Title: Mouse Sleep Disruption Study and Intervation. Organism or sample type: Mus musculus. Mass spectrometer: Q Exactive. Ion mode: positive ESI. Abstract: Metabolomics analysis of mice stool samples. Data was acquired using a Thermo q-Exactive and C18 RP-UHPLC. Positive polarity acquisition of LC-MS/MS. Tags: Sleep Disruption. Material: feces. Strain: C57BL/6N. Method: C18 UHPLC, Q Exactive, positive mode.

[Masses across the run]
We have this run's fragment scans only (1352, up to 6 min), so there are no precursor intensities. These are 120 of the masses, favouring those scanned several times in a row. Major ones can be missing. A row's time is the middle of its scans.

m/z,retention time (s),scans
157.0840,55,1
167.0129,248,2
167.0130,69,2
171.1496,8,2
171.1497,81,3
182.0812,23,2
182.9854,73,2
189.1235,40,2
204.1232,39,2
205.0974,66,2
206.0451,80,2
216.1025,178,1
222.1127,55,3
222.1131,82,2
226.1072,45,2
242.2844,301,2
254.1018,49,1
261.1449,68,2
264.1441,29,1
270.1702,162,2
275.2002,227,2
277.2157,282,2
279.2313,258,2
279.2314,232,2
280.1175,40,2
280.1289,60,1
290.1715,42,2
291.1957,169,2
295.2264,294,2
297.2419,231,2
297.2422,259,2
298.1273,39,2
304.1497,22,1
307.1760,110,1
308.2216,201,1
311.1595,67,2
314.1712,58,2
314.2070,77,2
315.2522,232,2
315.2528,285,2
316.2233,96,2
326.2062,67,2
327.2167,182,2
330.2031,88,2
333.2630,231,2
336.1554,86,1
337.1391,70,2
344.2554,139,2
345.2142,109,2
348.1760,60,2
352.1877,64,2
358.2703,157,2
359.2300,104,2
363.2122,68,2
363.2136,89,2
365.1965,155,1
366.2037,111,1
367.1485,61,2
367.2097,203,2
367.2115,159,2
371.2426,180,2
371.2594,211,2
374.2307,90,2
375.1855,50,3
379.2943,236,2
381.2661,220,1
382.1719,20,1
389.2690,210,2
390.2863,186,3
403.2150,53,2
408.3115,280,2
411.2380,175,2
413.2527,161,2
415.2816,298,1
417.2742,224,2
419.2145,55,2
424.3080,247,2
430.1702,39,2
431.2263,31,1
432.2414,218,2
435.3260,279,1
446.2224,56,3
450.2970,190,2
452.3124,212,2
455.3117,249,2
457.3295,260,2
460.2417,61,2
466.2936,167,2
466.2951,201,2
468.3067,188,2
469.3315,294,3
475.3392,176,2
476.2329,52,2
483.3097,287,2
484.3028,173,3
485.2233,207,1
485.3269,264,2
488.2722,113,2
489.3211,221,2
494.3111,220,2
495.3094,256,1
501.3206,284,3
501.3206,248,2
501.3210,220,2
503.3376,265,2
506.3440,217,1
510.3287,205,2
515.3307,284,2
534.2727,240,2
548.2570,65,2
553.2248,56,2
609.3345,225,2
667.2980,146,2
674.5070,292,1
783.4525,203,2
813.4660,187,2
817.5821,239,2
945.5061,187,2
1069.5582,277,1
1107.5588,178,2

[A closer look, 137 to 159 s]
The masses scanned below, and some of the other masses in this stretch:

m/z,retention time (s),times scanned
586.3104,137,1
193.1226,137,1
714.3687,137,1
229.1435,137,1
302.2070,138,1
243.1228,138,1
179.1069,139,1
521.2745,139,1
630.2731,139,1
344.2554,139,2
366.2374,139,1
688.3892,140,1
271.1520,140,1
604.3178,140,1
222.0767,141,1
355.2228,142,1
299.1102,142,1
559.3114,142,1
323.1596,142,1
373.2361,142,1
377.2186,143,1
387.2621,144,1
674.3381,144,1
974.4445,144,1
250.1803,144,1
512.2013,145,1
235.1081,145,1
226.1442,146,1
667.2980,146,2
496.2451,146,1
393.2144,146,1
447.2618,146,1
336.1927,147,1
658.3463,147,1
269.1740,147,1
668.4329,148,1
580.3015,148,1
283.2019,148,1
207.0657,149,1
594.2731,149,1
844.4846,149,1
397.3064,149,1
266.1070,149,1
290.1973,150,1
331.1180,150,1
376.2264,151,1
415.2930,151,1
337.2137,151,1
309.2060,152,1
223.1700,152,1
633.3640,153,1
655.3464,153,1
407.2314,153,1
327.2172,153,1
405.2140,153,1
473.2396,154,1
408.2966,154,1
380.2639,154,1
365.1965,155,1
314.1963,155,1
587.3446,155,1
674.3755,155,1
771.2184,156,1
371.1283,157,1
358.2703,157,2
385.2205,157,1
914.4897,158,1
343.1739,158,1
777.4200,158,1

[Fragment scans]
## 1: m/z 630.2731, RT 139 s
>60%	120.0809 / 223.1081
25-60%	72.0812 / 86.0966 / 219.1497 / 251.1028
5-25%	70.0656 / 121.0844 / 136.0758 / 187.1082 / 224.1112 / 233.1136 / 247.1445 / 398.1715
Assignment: Fragments with one fitting formula: 120.0809 C8H10N+, 86.0966 C5H12N+, 72.0812 C4H10N+, 70.0656 C4H8N+.

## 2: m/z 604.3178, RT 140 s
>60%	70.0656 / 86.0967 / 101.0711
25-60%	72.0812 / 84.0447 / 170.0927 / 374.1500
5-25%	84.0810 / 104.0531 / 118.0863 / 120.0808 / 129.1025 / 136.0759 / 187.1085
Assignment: Tentative composition C26H46N5O11+. This scan alone may not settle the call. (p = 0.54).
Assigned peaks:
  374.1500: C10H24N5O10+
  187.1085: C8H15N2O3+
  170.0927: C7H12N3O2+
  136.0759: C8H10NO+
  129.1025: C6H13N2O+
  120.0808: C8H10N+
  118.0863: C5H12NO2+
  101.0711: C4H9N2O+
  86.0967: C5H12N+
  84.0810: C5H10N+
  84.0447: C4H6NO+
  72.0812: C4H10N+
  70.0656: C4H8N+

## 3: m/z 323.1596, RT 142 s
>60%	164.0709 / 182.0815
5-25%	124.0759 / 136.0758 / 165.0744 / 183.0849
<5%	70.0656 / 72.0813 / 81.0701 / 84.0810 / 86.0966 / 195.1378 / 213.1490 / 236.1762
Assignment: Tentative composition C16H23N2O5+. (p = 0.51).
Assigned peaks:
  182.0815: C9H12NO3+ (loss of C7H11NO2)
  164.0709: C9H10NO2+ (loss of C7H13NO3)
  136.0758: C8H10NO+ (loss of C8H13NO4)
  124.0759: C7H10NO+ (loss of C9H13NO4)
  86.0966: C5H12N+

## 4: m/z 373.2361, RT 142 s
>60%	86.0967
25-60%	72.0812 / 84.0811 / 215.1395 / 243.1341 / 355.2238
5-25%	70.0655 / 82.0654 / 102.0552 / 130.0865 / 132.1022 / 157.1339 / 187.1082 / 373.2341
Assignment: Likely formula C18H32N2O6 ([M+H]+, ion C18H33N2O6+). This scan alone may not settle the call. (p = 0.81).
Assigned peaks:
  373.2341: precursor
  355.2238: C18H31N2O5+ (loss of H2O)
  243.1341: C11H19N2O4+ (loss of C7H14O2)
  215.1395: C10H19N2O3+ (loss of C8H14O3)
  187.1082: C8H15N2O3+ (loss of C10H18O3)
  157.1339: C8H17N2O+
  132.1022: C6H14NO2+
  130.0865: C6H12NO2+
  102.0552: C4H8NO2+
  86.0967: C5H12N+
  84.0811: C5H10N+
  82.0654: C5H8N+
  72.0812: C4H10N+
  70.0655: C4H8N+

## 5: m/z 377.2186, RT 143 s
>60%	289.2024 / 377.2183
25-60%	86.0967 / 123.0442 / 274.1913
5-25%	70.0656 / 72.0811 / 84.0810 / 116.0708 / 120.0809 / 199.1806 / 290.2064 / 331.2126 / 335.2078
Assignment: Neutral losses: C2H2O to 335.2078, CH2O2 to 331.2126. Ranked ion formulas (unconfirmed): C19H29N4O4+, score 0.57. The first would be C19H28N4O4 as [M+H]+. Under C19H29N4O4+: assigned ions: 335.2078 C17H27N4O3+, 331.2126 C18H27N4O2+, 289.2024 C16H25N4O+, 274.1913 C16H24N3O+, 199.1806 C11H23N2O+, 123.0442 C7H7O2+, 120.0809 C8H10N+, 116.0708 C5H10NO2+, 86.0967 C5H12N+, 84.0810 C5H10N+, 72.0811 C4H10N+, 70.0656 C4H8N+.

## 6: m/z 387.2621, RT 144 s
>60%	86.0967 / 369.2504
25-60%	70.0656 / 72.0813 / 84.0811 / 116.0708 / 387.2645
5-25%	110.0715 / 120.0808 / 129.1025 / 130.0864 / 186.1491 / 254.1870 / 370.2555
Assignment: Neutral losses: H2O to 369.2504. Fragments with one fitting formula: 120.0808 C8H10N+, 116.0708 C5H10NO2+, 86.0967 C5H12N+, 84.0811 C5H10N+, 72.0813 C4H10N+, 70.0656 C4H8N+. Ranked ion formulas (unconfirmed): C18H35N4O5+, score 0.14; C21H36N2NaO3+, score 0.11.

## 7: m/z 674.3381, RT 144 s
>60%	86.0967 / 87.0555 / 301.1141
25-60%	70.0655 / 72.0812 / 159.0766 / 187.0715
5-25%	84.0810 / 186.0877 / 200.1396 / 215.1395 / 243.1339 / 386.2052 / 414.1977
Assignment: Likely formula C28H47N7O12 ([M+H]+, ion C28H48N7O12+). This scan alone may not settle the call. (p = 0.78).
Assigned peaks:
  215.1395: C10H19N2O3+
  200.1396: C9H18N3O2+
  186.0877: C7H12N3O3+
  159.0766: C6H11N2O3+
  87.0555: C3H7N2O+
  86.0967: C5H12N+
  84.0810: C5H10N+
  72.0812: C4H10N+
  70.0655: C4H8N+

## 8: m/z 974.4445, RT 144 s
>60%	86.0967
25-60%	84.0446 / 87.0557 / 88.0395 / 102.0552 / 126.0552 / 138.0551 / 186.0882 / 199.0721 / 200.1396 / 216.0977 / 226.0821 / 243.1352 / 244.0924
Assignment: Fragments with one fitting formula: 102.0552 C4H8NO2+, 88.0395 C3H6NO2+, 87.0557 C3H7N2O+, 86.0967 C5H12N+, 84.0446 C4H6NO+.

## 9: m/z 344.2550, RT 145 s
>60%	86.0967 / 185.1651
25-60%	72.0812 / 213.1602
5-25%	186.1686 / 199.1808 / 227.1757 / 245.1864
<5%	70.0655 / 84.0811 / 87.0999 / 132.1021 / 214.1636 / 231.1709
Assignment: Likely formula C17H33N3O4 ([M+H]+, ion C17H34N3O4+). (p = 0.99). Class: Polypeptides.
Assigned peaks:
  245.1864: C12H25N2O3+ (loss of C5H9NO)
  231.1709: C11H23N2O3+ (loss of C6H11NO)
  227.1757: C12H23N2O2+ (loss of C5H11NO2)
  213.1602: C11H21N2O2+ (loss of C6H13NO2)
  199.1808: C11H23N2O+ (loss of C6H11NO3)
  185.1651: C10H21N2O+ (loss of C7H13NO3)
  86.0967: C5H12N+
  72.0812: C4H10N+
  70.0655: C4H8N+
Candidates for C17H33N3O4 [M+H]+, with the chance of each:
  Val-Ile-Ile, CCC(C)C(NC(=O)C(NC(=O)C(N)C(C)C)C(C)CC)C(=O)O (0.06)
  Val-Ile-Leu, CCC(C)C(NC(=O)C(N)C(C)C)C(=O)NC(CC(C)C)C(=O)O (0.04)
  Val-Leu-Ile, CCC(C)C(NC(=O)C(CC(C)C)NC(=O)C(N)C(C)C)C(=O)O (0.03)
  not listed (0.87)

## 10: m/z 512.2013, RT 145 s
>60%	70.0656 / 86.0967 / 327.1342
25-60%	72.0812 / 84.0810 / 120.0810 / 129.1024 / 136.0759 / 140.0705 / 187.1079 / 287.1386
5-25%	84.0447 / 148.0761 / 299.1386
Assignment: Tentative composition C26H30N3O8+. This scan alone may not settle the call. (p = 0.74).
Assigned peaks:
  327.1342: C18H19N2O4+ (loss of C8H11NO4)
  299.1386: C17H19N2O3+
  287.1386: C16H19N2O3+
  187.1079: C8H15N2O3+
  148.0761: C9H10NO+
  140.0705: C7H10NO2+
  136.0759: C8H10NO+
  129.1024: C6H13N2O+
  120.0810: C8H10N+
  86.0967: C5H12N+
  84.0810: C5H10N+
  84.0447: C4H6NO+
  72.0812: C4H10N+
  70.0656: C4H8N+

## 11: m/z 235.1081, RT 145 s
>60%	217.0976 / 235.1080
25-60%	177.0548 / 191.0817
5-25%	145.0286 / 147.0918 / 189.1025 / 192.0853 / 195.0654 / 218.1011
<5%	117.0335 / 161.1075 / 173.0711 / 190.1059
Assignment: Tentatively 4-(2-hydroxyethyl)-6,7-dimethyl-1H-quinoxaline-2,3-dione, Cc1cc2[nH]c(=O)c(=O)n(CCO)c2cc1C (C12H14N2O3, [M+H]+). (p = 0.60).
Assigned peaks:
  235.1080: precursor
  217.0976: C12H13N2O2+ (loss of H2O)
  191.0817: C10H11N2O2+ (loss of C2H4O)
  189.1025: C11H13N2O+ (loss of CH2O2)
  177.0548: C10H9O3+ (loss of C2H6N2)
  147.0918: C9H11N2+ (loss of C3H4O3)
  145.0286: C9H5O2+ (loss of C3H10N2O)
Candidates for C12H14N2O3 [M+H]+, with the chance of each:
  4-(2-hydroxyethyl)-6,7-dimethyl-1H-quinoxaline-2,3-dione, Cc1cc2[nH]c(=O)c(=O)n(CCO)c2cc1C (0.60)
  6-methyl-4-morpholin-4-yl-1H-furo[3,4-c]pyridin-3-one, Cc1cc2c(c(N3CCOCC3)n1)C(=O)OC2 (0.06)
  not listed (0.34)

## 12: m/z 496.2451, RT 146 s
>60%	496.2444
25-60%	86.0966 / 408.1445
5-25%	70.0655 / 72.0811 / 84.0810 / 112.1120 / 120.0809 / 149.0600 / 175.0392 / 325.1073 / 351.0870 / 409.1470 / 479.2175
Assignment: Tentative composition C27H34N3O6+. (p = 0.57).
Assigned peaks:
  496.2444: precursor
  479.2175: C27H31N2O6+ (loss of NH3)
  408.1445: C23H22NO6+ (loss of C4H12N2)
  351.0870: C20H15O6+ (loss of C7H19N3)
  325.1073: C19H17O5+ (loss of C8H17N3O)
  175.0392: C10H7O3+
  149.0600: C9H9O2+
  120.0809: C8H10N+
  112.1120: C7H14N+
  86.0966: C5H12N+
  84.0810: C5H10N+
  72.0811: C4H10N+
  70.0655: C4H8N+
Candidates for C27H33N3O6 [M+H]+, with the chance of each:
  COc1c2ccc(c1OC)Oc1cc(ccc1O)C=CC(=O)NCCCNCCCCNC(=O)C=C2 (0.09)
  COc1cc2cc(OC)c1C=CC(=O)NCCCCNCCCNC(=O)C=Cc1ccc(O)c(c1)O2 (0.05)
  COc1cc2ccc1Oc1cc(cc(OC)c1O)C=CC(=O)NCCCCNCCCNC(=O)C=C2 (in silico) (0.04)
  not listed (0.82)

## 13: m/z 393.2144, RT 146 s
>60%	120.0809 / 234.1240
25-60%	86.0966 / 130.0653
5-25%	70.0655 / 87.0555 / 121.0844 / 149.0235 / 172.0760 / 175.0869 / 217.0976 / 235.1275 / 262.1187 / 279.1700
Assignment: [M+H]+ of C19H28N4O5; a weak lead is Asn-Phe-Leu, CC(C)CC(NC(=O)C(Cc1ccccc1)NC(=O)C(N)CC(N)=O)C(=O)O or something close to it. (p = 0.53). Class: Polypeptides.
Assigned peaks:
  279.1700: C15H23N2O3+ (loss of C4H6N2O2)
  262.1187: C13H16N3O3+ (loss of C6H13NO2)
  234.1240: C12H16N3O2+ (loss of C7H13NO3)
  217.0976: C12H13N2O2+ (loss of C7H16N2O3)
  175.0869: C10H11N2O+
  172.0760: C11H10NO+
  149.0235: C8H5O3+
  130.0653: C9H8N+
  120.0809: C8H10N+
  87.0555: C3H7N2O+
  86.0966: C5H12N+
  70.0655: C4H8N+
Candidates for C19H28N4O5 [M+H]+, with the chance of each:
  Asn-Phe-Leu, CC(C)CC(NC(=O)C(Cc1ccccc1)NC(=O)C(N)CC(N)=O)C(=O)O (0.32)
  Asn-Phe-Ile, CCC(C)C(NC(=O)C(Cc1ccccc1)NC(=O)C(N)CC(N)=O)C(=O)O (0.09)
  not listed (0.59)

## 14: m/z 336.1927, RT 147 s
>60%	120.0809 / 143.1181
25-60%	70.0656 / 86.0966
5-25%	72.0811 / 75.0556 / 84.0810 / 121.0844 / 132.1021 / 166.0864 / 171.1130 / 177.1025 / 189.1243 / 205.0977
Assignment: [M+H]+ of C17H25N3O4; a weak lead is Gly-Leu-Phe, CC(C)CC(NC(=O)CN)C(=O)NC(Cc1ccccc1)C(=O)O or something close to it. (p = 0.51).
Assigned peaks:
  205.0977: C11H13N2O2+ (loss of C6H13NO2)
  189.1243: C8H17N2O3+ (loss of C9H9NO)
  177.1025: C10H13N2O+ (loss of C7H13NO3)
  171.1130: C8H15N2O2+ (loss of C9H11NO2)
  166.0864: C9H12NO2+ (loss of C8H14N2O2)
  143.1181: C7H15N2O+ (loss of C10H11NO3)
  132.1021: C6H14NO2+
  120.0809: C8H10N+
  86.0966: C5H12N+
  84.0810: C5H10N+
  75.0556: C2H7N2O+
  72.0811: C4H10N+
  70.0656: C4H8N+
Candidates for C17H25N3O4 [M+H]+, with the chance of each:
  Gly-Leu-Phe, CC(C)CC(NC(=O)CN)C(=O)NC(Cc1ccccc1)C(=O)O (0.29)
  Gly-Phe-Leu, CC(C)CC(NC(=O)C(Cc1ccccc1)NC(=O)CN)C(=O)O (0.05)
  Gly-Phe-Ile, CCC(C)C(NC(=O)C(Cc1ccccc1)NC(=O)CN)C(=O)O (0.05)
  Gly-Ile-Phe, CCC(C)C(NC(=O)CN)C(=O)NC(Cc1ccccc1)C(=O)O (0.05)
  not listed (0.56)

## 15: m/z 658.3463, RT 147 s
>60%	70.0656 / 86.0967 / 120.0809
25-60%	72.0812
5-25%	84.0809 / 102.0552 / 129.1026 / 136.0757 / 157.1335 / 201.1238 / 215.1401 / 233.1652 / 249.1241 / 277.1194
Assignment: Fragments with one fitting formula: 120.0809 C8H10N+, 102.0552 C4H8NO2+, 86.0967 C5H12N+, 84.0809 C5H10N+, 72.0812 C4H10N+, 70.0656 C4H8N+.

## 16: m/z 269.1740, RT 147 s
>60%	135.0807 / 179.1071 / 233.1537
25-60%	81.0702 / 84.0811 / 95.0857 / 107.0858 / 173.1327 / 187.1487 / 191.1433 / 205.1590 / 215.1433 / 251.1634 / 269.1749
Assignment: Neutral losses: H2O to 251.1634, 2 H2O to 233.1537, 3 H2O to 215.1433, CH2O2 + H2O to 205.1590. Fragments with one fitting formula: 107.0858 C8H11+, 95.0857 C7H11+, 84.0811 C5H10N+, 81.0702 C6H9+.

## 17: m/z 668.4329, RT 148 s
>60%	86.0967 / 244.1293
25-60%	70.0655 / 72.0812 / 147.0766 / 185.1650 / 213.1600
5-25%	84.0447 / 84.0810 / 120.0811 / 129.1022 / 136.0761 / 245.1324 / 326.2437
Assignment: Likely formula C32H57N7O8 ([M+H]+, ion C32H58N7O8+). (p = 0.92).
Assigned peaks:
  326.2437: C17H32N3O3+
  213.1600: C11H21N2O2+
  185.1650: C10H21N2O+
  147.0766: C5H11N2O3+
  136.0761: C8H10NO+
  129.1022: C6H13N2O+
  120.0811: C8H10N+
  86.0967: C5H12N+
  84.0810: C5H10N+
  84.0447: C4H6NO+
  72.0812: C4H10N+
  70.0655: C4H8N+

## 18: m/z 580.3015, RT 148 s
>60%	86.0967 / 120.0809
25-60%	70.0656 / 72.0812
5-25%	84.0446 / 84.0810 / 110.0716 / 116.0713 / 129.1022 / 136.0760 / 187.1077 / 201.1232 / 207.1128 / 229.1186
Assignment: Fragments with one fitting formula: 120.0809 C8H10N+, 116.0713 C5H10NO2+, 86.0967 C5H12N+, 84.0810 C5H10N+, 84.0446 C4H6NO+, 72.0812 C4H10N+, 70.0656 C4H8N+.

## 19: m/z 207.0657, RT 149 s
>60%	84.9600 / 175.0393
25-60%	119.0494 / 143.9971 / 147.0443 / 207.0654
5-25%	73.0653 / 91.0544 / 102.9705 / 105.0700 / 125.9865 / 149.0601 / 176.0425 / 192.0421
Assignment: Tentatively Sinapic acid, COc1cc(C=CC(=O)O)cc(OC)c1O (C11H12O5, [M+H-H2O]+).

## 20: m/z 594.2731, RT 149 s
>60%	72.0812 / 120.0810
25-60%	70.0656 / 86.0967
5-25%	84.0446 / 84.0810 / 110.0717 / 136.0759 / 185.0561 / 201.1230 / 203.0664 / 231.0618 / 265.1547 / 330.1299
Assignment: Fragments with one fitting formula: 120.0810 C8H10N+, 86.0967 C5H12N+, 84.0810 C5H10N+, 84.0446 C4H6NO+, 72.0812 C4H10N+, 70.0656 C4H8N+.

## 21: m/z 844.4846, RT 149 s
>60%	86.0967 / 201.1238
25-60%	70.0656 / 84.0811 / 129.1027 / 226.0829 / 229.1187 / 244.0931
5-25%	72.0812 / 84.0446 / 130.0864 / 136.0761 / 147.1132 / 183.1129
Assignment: Likely formula C37H65N9O13 ([M+H]+, ion C37H66N9O13+). (p = 0.83).
Assigned peaks:
  201.1238: C9H17N2O3+
  183.1129: C9H15N2O2+
  147.1132: C6H15N2O2+
  136.0761: C8H10NO+
  130.0864: C6H12NO2+
  129.1027: C6H13N2O+
  86.0967: C5H12N+
  84.0811: C5H10N+
  84.0446: C4H6NO+
  72.0812: C4H10N+
  70.0656: C4H8N+

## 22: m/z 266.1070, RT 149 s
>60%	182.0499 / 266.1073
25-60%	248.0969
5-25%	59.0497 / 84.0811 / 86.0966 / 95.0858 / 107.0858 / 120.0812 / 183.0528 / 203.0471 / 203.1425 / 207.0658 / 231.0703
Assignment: Likely CSc1nc(NCC=C(C)CO)c2[nH]cnc2n1 (C11H15N5OS, [M+H]+). (p = 0.71). Class: Imidazopyrimidines.
Assigned peaks:
  266.1073: precursor
  248.0969: C11H14N5S+ (loss of H2O)
  231.0703: C11H11N4S+ (loss of H2O + NH3)
  182.0499: C6H8N5S+ from *Nc1nc(SC)nc2nc[nH]c12
  120.0812: C8H10N+ (loss of C3H6N4OS)
  107.0858: C8H11+ (loss of C3H5N5OS)
  95.0858: C7H11+ (loss of C4H5N5OS)
  86.0966: C5H12N+ (loss of C6H4N4OS)
  84.0811: C5H10N+ (loss of C6H6N4OS)
  59.0497: C3H7O+
Candidates for C11H15N5OS [M+H]+, with the chance of each:
  CSc1nc(NCC=C(C)CO)c2[nH]cnc2n1 (0.71)
  not listed (0.29)

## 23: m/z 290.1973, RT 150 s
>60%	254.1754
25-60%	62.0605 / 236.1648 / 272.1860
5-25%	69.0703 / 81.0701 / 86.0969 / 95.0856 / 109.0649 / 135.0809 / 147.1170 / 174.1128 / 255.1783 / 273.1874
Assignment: Likely formula C14H27NO5 ([M+H]+, ion C14H28NO5+). (p = 0.95).
Assigned peaks:
  272.1860: C14H26NO4+ (loss of H2O)
  254.1754: C14H24NO3+ (loss of 2 H2O)
  236.1648: C14H22NO2+ (loss of 3 H2O)
  174.1128: C8H16NO3+ (loss of C6H12O2)
  147.1170: C11H15+
  135.0809: C9H11O+
  109.0649: C7H9O+
  95.0856: C7H11+ (loss of C7H17NO5)
  86.0969: C5H12N+
  81.0701: C6H9+
  69.0703: C5H9+
  62.0605: C2H8NO+

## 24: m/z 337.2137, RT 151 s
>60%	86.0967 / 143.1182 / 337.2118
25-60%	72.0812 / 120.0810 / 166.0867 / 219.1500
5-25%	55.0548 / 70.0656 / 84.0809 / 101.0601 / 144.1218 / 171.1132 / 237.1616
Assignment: Tentative composition C18H29N2O4+. (p = 0.74).
Assigned peaks:
  337.2118: precursor
  237.1616: C13H21N2O2+ (loss of C5H8O2)
  219.1500: C13H19N2O+ (loss of C5H10O3)
  171.1132: C8H15N2O2+ (loss of C10H14O2)
  166.0867: C9H12NO2+ (loss of C9H17NO2)
  143.1182: C7H15N2O+ (loss of C11H14O3)
  120.0810: C8H10N+
  101.0601: C5H9O2+
  86.0967: C5H12N+
  84.0809: C5H10N+
  72.0812: C4H10N+
  70.0656: C4H8N+
  55.0548: C4H7+

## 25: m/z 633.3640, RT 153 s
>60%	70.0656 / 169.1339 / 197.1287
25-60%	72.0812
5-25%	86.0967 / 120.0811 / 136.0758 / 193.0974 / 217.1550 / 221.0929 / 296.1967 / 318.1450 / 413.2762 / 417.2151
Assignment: Likely formula C31H48N6O8 ([M+H]+, ion C31H49N6O8+). (p = 0.95). Class: Polypeptides.
Assigned peaks:
  417.2151: C21H29N4O5+
  413.2762: C20H37N4O5+
  318.1450: C16H20N3O4+
  296.1967: C15H26N3O3+
  221.0929: C11H13N2O3+
  217.1550: C10H21N2O3+
  197.1287: C10H17N2O2+
  193.0974: C10H13N2O2+
  169.1339: C9H17N2O+
  136.0758: C8H10NO+
  120.0811: C8H10N+
  86.0967: C5H12N+
  72.0812: C4H10N+
  70.0656: C4H8N+
Candidates for C31H48N6O8 [M+H]+, with the chance of each:
  CC(C)C(NC(=O)C(NC(=O)C(NC(=O)C1CCCN1C(=O)C(Cc1ccc(O)cc1)NC(=O)CN)C(C)C)C(C)C)C(=O)O (in silico) (0.22)
  not listed (0.78)

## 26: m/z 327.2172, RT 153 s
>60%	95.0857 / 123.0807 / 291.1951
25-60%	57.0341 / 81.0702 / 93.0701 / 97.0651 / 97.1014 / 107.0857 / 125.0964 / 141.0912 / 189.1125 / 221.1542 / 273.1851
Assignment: Level 4: C18H31O5+.
Assigned peaks:
  291.1951: C18H27O3+ (loss of 2 H2O)
  273.1851: C18H25O2+ (loss of 3 H2O)
  221.1542: C14H21O2+ (loss of C4H10O3)
  189.1125: C9H17O4+ (loss of C9H14O)
  141.0912: C8H13O2+ (loss of C10H18O3)
  125.0964: C8H13O+
  123.0807: C8H11O+
  107.0857: C8H11+
  97.1014: C7H13+
  97.0651: C6H9O+
  95.0857: C7H11+
  93.0701: C7H9+
  81.0702: C6H9+
  57.0341: C3H5O+

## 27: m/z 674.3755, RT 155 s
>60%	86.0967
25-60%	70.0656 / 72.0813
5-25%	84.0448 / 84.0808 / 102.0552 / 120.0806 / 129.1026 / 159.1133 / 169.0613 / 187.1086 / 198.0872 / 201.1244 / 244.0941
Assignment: Likely formula C29H51N7O11 ([M+H]+, ion C29H52N7O11+). (p = 0.87). Class: Carboxylic acids and derivatives.
Assigned peaks:
  201.1244: C9H17N2O3+
  198.0872: C8H12N3O3+
  187.1086: C8H15N2O3+
  169.0613: C7H9N2O3+
  159.1133: C7H15N2O2+
  129.1026: C6H13N2O+
  120.0806: C8H10N+
  102.0552: C4H8NO2+
  86.0967: C5H12N+
  84.0808: C5H10N+
  84.0448: C4H6NO+
  72.0813: C4H10N+
  70.0656: C4H8N+

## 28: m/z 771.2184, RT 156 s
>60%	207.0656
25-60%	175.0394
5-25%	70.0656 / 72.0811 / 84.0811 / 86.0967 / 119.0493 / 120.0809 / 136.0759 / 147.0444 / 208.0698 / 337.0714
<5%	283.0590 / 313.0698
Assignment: Fragments with one fitting formula: 120.0809 C8H10N+, 86.0967 C5H12N+, 84.0811 C5H10N+, 72.0811 C4H10N+, 70.0656 C4H8N+.

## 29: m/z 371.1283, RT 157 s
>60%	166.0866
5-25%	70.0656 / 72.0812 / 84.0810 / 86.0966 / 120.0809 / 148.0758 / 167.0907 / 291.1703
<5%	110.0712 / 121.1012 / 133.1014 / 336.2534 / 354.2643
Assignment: Neutral losses: SO3 to 291.1703. Fragments with one fitting formula: 120.0809 C8H10N+, 86.0966 C5H12N+, 84.0810 C5H10N+, 72.0812 C4H10N+, 70.0656 C4H8N+.

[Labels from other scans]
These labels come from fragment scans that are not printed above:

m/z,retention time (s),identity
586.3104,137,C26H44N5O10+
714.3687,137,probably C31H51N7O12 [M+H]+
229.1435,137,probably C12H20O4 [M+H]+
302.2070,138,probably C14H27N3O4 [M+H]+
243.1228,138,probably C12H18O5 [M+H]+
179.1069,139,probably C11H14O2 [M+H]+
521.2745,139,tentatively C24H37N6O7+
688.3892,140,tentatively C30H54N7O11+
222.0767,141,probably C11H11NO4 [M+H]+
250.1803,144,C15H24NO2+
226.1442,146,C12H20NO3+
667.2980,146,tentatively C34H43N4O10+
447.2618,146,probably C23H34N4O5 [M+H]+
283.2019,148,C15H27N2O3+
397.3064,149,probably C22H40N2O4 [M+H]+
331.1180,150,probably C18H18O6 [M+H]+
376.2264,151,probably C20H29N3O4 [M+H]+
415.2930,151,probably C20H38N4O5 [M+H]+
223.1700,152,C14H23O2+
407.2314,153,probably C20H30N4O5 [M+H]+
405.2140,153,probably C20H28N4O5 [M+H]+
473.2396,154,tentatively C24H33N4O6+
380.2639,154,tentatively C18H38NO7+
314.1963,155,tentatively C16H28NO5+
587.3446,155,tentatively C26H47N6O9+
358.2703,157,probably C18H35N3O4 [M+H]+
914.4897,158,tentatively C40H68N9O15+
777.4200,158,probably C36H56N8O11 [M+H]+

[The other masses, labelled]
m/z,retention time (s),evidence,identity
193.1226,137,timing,probably [M+H-2H2O]+ of the molecule that gives 229.1435 (C12H20O4)
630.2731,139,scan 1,not assigned
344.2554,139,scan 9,probably C17H33N3O4 [M+H]+
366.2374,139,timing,probably [M+Na]+ of the molecule that gives 344.2554 (C17H33N3O4)
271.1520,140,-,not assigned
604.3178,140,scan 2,tentatively C26H46N5O11+
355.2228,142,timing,probably [M+H-H2O]+ of the molecule that gives 373.2361 (C18H32N2O6)
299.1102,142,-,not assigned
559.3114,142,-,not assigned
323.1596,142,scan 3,tentatively C16H23N2O5+
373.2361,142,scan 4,probably C18H32N2O6 [M+H]+
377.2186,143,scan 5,not assigned
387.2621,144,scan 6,not assigned
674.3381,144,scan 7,probably C28H47N7O12 [M+H]+
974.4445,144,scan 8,not assigned
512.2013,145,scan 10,tentatively C26H30N3O8+
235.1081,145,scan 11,"tentatively 4-(2-hydroxyethyl)-6,7-dimethyl-1H-quinoxaline-2,3-dione, C12H14N2O3 [M+H]+"
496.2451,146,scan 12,tentatively C27H34N3O6+
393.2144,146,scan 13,"tentatively Asn-Phe-Leu or an isomer, C19H28N4O5 [M+H]+"
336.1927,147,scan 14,"tentatively Gly-Leu-Phe or an isomer, C17H25N3O4 [M+H]+"
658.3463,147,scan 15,not assigned
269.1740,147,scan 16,not assigned
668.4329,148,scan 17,probably C32H57N7O8 [M+H]+
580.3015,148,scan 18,not assigned
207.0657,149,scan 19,"tentatively Sinapic acid, C11H12O5 [M+H-H2O]+"
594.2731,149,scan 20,not assigned
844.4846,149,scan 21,probably C37H65N9O13 [M+H]+
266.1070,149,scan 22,"likely CSc1nc(NCC=C(C)CO)c2[nH]cnc2n1, C11H15N5OS [M+H]+"
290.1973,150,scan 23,probably C14H27NO5 [M+H]+
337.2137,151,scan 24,tentatively C18H29N2O4+
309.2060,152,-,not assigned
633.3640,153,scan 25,probably C31H48N6O8 [M+H]+
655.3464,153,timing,probably [M+Na]+ of the molecule that gives 633.3640 (C31H48N6O8)
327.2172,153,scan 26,C18H31O5+
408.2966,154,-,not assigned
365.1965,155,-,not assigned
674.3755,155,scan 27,probably C29H51N7O11 [M+H]+
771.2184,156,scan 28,not assigned
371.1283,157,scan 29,not assigned
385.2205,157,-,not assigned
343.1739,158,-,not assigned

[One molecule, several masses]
- At 137 s, 2 masses probably come from one molecule, C12H20O4: 229.1435 [M+H]+ and 193.1226 [M+H-2H2O]+.
- At 139 s, 2 masses probably come from one molecule, C17H33N3O4: 344.2554 [M+H]+ and 366.2374 [M+Na]+.
- At 142 s, 2 masses probably come from one molecule, C18H32N2O6: 373.2361 [M+H]+ and 355.2228 [M+H-H2O]+.
- At 153 s, 2 masses probably come from one molecule, C31H48N6O8: 633.3640 [M+H]+ and 655.3464 [M+Na]+.